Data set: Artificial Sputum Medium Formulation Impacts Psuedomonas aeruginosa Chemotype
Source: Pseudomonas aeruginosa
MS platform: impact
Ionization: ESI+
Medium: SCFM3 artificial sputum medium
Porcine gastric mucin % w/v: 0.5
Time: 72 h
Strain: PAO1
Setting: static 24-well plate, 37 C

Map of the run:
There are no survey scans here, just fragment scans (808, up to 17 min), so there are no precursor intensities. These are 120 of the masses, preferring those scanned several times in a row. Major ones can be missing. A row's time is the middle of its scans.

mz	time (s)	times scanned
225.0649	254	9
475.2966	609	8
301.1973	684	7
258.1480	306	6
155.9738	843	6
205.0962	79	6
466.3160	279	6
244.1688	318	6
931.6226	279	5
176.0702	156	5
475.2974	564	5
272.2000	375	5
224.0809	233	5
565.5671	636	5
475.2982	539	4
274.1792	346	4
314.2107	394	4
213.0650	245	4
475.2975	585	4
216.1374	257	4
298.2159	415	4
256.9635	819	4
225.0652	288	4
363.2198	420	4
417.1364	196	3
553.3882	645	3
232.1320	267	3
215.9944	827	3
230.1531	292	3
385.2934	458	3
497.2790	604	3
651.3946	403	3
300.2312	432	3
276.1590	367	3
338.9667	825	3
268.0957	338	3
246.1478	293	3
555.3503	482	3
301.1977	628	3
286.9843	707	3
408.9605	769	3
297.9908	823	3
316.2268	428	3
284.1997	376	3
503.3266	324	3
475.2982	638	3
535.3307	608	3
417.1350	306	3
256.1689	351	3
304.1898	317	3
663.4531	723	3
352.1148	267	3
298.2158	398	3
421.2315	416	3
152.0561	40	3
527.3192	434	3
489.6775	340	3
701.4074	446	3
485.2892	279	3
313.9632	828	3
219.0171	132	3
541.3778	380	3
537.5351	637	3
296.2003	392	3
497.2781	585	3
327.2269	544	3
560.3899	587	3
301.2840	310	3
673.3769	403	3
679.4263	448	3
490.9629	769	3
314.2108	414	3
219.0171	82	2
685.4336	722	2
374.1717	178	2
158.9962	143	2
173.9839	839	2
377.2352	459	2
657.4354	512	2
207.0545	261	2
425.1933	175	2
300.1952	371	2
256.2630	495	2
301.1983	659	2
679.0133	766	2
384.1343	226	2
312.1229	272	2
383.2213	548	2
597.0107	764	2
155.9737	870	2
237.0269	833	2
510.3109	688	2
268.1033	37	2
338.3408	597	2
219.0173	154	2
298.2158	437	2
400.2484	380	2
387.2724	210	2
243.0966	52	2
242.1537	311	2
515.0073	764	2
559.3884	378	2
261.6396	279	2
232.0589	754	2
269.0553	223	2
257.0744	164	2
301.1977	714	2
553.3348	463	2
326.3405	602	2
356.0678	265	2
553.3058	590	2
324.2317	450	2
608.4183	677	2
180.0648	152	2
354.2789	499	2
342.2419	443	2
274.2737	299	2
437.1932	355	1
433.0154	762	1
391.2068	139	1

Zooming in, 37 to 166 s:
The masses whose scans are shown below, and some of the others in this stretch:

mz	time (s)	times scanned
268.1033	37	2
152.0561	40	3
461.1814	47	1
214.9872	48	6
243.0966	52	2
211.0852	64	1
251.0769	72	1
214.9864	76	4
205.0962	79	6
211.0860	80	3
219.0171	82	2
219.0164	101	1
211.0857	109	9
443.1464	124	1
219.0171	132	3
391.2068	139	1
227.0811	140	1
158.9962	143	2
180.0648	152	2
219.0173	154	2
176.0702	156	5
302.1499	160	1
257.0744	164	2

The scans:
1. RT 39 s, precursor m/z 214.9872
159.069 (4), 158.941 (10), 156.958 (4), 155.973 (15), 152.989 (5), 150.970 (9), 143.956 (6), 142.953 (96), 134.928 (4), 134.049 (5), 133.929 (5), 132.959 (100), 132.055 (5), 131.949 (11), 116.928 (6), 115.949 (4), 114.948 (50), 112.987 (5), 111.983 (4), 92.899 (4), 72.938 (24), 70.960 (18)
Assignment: Likely inorganic or metal-containing ion.

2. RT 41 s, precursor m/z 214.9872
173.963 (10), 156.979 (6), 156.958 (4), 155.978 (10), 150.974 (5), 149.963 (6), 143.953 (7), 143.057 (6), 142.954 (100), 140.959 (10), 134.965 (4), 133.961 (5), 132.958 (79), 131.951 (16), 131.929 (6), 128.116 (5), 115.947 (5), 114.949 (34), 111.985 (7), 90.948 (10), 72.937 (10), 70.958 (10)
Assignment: Likely inorganic or metal-containing ion.

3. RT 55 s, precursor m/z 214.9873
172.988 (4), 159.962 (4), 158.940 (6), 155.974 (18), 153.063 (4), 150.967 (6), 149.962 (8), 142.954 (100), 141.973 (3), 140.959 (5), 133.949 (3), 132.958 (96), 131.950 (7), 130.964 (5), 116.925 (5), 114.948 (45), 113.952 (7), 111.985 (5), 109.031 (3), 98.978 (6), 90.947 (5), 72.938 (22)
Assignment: Likely inorganic or metal-containing ion.

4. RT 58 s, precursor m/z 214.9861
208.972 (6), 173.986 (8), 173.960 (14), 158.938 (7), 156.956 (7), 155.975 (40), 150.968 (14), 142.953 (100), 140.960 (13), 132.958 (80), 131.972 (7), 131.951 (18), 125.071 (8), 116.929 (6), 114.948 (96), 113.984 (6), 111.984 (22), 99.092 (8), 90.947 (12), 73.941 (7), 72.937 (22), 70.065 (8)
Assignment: Likely inorganic or metal-containing ion.

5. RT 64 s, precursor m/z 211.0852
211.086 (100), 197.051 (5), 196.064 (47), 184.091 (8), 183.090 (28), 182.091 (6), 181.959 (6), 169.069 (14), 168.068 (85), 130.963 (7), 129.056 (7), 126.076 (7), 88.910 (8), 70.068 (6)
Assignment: Likely Pyocyanin, C[n+]1c2ccccc2nc2c([O-])cccc21 (C13H10N2O, [M+H]+). This scan alone may not settle the call.
Peak assignments:
  211.086 C13H11N2O+ (precursor)
  196.064 C12H8N2O+•
  183.090 C12H11N2+
  168.068 C11H8N2+•
Ranked candidates:
  70% Pyocyanin, C[n+]1c2ccccc2nc2c([O-])cccc21 as [M+H]+
  8% C[n+]1c2ccccc2nc2cc(O)ccc21 as [M]+
  22% other

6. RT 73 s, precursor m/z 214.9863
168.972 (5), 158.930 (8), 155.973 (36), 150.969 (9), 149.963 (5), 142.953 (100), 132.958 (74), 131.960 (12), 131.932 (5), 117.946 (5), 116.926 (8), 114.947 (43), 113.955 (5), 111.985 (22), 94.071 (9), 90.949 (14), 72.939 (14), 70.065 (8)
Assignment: Likely inorganic or metal-containing ion.

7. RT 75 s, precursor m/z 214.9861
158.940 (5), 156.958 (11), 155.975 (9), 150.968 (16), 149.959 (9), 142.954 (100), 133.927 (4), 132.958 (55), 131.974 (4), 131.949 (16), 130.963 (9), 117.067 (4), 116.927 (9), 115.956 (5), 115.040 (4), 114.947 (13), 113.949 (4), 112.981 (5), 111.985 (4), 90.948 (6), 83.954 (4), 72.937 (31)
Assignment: Likely inorganic or metal-containing ion.

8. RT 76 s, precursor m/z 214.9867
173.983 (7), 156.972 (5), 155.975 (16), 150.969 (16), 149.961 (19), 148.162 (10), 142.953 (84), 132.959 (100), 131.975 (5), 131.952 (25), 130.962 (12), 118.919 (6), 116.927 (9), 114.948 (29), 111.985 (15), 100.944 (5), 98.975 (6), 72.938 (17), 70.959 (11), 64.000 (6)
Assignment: Likely inorganic or metal-containing ion.

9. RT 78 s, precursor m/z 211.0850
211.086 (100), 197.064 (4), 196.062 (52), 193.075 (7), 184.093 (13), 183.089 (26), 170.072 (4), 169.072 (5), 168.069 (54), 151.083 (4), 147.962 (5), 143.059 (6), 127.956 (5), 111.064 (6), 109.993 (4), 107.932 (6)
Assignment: Likely formula C13H10N2O ([M+H]+, ion C13H11N2O+). This scan alone may not settle the call.
Peak assignments:
  211.086 C13H11N2O+ (precursor)
  196.062 C12H8N2O+•
  193.075 C13H9N2+
  168.069 C11H8N2+•
Ranked candidates:
  30% Pyocyanin, C[n+]1c2ccccc2nc2c([O-])cccc21 as [M+H]+
  3% C[n+]1c2ccccc2nc2cc(O)ccc21 as [M]+
  67% other

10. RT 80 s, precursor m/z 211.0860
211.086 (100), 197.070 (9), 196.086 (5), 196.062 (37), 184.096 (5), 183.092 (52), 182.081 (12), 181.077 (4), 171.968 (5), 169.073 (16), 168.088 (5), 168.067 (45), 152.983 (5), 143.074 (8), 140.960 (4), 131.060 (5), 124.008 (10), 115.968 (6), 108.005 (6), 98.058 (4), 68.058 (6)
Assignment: The ion is C13H11N2O+. This scan alone may not settle the call.

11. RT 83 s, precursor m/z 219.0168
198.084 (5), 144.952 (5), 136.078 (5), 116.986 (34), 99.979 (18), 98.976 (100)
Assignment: Likely inorganic or metal-containing ion.

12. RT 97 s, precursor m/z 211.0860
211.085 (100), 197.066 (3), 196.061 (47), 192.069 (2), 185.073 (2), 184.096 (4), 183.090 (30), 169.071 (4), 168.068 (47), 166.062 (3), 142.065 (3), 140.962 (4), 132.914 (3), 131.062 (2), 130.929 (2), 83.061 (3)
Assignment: Likely formula C13H10N2O ([M+H]+, ion C13H11N2O+). This scan alone may not settle the call.
Peak assignments:
  211.085 C13H11N2O+ (precursor)
  183.090 C12H11N2+
  168.068 C11H8N2+•
  142.065 C10H8N+
Ranked candidates:
  32% Pyocyanin, C[n+]1c2ccccc2nc2c([O-])cccc21 as [M+H]+
  9% C[n+]1c2ccccc2nc2cc(O)ccc21 as [M]+
  59% other

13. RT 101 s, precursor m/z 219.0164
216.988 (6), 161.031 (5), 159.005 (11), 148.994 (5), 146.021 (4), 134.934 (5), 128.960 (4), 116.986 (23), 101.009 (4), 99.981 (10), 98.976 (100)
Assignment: Likely inorganic or metal-containing ion.

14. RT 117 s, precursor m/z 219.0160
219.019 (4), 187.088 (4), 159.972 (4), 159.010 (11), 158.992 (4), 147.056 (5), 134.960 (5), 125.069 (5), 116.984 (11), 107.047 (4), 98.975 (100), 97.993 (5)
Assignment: Likely inorganic or metal-containing ion.

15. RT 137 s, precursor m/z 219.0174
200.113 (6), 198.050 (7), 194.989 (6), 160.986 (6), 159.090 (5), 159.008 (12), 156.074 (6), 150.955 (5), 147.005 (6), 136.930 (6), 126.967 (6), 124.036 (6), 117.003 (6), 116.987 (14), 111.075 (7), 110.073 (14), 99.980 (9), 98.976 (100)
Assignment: Likely inorganic or metal-containing ion.

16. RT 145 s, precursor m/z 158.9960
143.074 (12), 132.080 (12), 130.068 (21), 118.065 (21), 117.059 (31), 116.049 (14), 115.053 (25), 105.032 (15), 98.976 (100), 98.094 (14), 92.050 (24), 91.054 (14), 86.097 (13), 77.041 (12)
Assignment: Probably not a sample metabolite as such: iron adduct ion, FeC2H7N4O+. This scan alone may not settle the call.

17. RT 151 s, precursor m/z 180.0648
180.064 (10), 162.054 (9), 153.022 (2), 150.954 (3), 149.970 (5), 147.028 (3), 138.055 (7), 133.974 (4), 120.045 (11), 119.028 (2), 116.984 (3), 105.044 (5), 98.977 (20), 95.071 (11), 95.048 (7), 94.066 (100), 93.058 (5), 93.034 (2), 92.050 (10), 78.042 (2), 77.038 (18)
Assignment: The ion is C9H10NO3+. This scan alone may not settle the call.

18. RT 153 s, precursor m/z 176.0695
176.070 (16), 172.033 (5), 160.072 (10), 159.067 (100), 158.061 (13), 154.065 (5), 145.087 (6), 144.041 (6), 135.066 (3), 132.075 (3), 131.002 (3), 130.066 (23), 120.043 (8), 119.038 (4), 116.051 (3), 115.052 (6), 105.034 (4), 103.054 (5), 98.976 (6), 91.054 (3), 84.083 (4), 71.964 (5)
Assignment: Likely formula C10H9NO2 ([M+H]+, ion C10H10NO2+). This scan alone may not settle the call.
Peak assignments:
  176.070 C10H10NO2+ (precursor)
  159.067 C10H9NO+•
  130.066 C9H8N+
  105.034 C7H5O+
  103.054 C8H7+
Ranked candidates for C10H9NO2 [M+H]+:
  8% 6-Methoxyquinoline N-oxide, COc1ccc2c(ccc[n+]2[O-])c1
  6% Cc1cc(O)c2ccccc2[n+]1[O-] (in silico)
  3% 2-methoxy-1-oxidoquinolin-1-ium, COc1ccc2ccccc2[n+]1[O-]
  83% other

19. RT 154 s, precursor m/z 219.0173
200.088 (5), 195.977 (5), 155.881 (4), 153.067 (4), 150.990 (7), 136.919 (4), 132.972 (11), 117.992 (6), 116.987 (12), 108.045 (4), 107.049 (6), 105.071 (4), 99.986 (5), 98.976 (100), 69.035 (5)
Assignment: Likely inorganic or metal-containing ion. This scan alone may not settle the call.

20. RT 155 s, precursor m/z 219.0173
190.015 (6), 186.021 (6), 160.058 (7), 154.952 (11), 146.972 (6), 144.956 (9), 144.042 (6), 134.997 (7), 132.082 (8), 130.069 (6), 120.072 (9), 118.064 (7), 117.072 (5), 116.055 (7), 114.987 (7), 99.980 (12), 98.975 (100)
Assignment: Likely inorganic or metal-containing ion. This scan alone may not settle the call.

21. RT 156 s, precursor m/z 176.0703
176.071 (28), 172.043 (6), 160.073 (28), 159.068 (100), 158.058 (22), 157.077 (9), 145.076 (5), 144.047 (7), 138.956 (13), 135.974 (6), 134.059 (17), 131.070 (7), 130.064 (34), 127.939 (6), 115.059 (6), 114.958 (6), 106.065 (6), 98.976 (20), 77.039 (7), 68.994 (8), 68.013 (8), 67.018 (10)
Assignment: Likely formula C10H9NO2 ([M+H]+, ion C10H10NO2+). This scan alone may not settle the call.
Peak assignments:
  176.071 C10H10NO2+ (precursor)
  159.068 C10H9NO+•
  134.059 C8H8NO+
  130.064 C9H8N+
  106.065 C7H8N+
  68.013 C3H2NO+
  67.018 C4H3O+
Ranked candidates for C10H9NO2 [M+H]+:
  8% 6-Methoxyquinoline N-oxide, COc1ccc2c(ccc[n+]2[O-])c1
  6% Cc1cc(O)c2ccccc2[n+]1[O-] (in silico)
  3% 2-methoxy-1-oxidoquinolin-1-ium, COc1ccc2ccccc2[n+]1[O-]
  83% other

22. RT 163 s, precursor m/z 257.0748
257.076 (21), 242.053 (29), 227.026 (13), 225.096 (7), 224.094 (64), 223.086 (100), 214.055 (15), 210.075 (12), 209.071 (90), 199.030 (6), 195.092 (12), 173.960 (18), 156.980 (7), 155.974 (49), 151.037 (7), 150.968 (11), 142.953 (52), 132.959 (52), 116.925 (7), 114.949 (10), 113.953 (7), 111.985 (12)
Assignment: Precursor loses H2S to 223.086, CH4S to 209.071. Tentative formulas, best first: C14H13N2OS+ 0.13.

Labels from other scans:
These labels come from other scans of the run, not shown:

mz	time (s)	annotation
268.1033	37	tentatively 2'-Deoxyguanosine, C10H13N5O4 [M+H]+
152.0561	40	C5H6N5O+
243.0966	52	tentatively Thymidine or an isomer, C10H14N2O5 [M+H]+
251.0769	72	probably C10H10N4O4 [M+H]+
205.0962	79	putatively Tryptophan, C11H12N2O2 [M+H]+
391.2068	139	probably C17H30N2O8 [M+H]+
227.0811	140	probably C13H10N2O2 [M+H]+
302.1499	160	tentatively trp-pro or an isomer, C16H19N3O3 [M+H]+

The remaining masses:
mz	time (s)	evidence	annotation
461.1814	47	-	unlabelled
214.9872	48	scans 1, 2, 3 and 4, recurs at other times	probably an inorganic or metal-containing ion (perhaps background, or a peak's tail)
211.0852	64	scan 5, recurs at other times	likely Pyocyanin, C13H10N2O [M+H]+ (perhaps background, or a peak's tail)
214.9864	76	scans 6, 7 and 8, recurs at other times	probably an inorganic or metal-containing ion (perhaps background, or a peak's tail)
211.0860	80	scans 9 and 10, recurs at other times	probably C13H10N2O [M+H]+ (perhaps background, or a peak's tail)
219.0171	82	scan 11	probably an inorganic or metal-containing ion
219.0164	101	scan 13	probably an inorganic or metal-containing ion
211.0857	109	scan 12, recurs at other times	probably C13H10N2O [M+H]+ (perhaps background, or a peak's tail)
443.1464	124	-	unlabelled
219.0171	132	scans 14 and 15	probably an inorganic or metal-containing ion
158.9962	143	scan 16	probably an iron adduct ion
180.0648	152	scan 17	probably C9H10NO3+
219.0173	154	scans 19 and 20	probably an inorganic or metal-containing ion
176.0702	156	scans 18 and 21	probably C10H9NO2 [M+H]+
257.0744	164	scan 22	unlabelled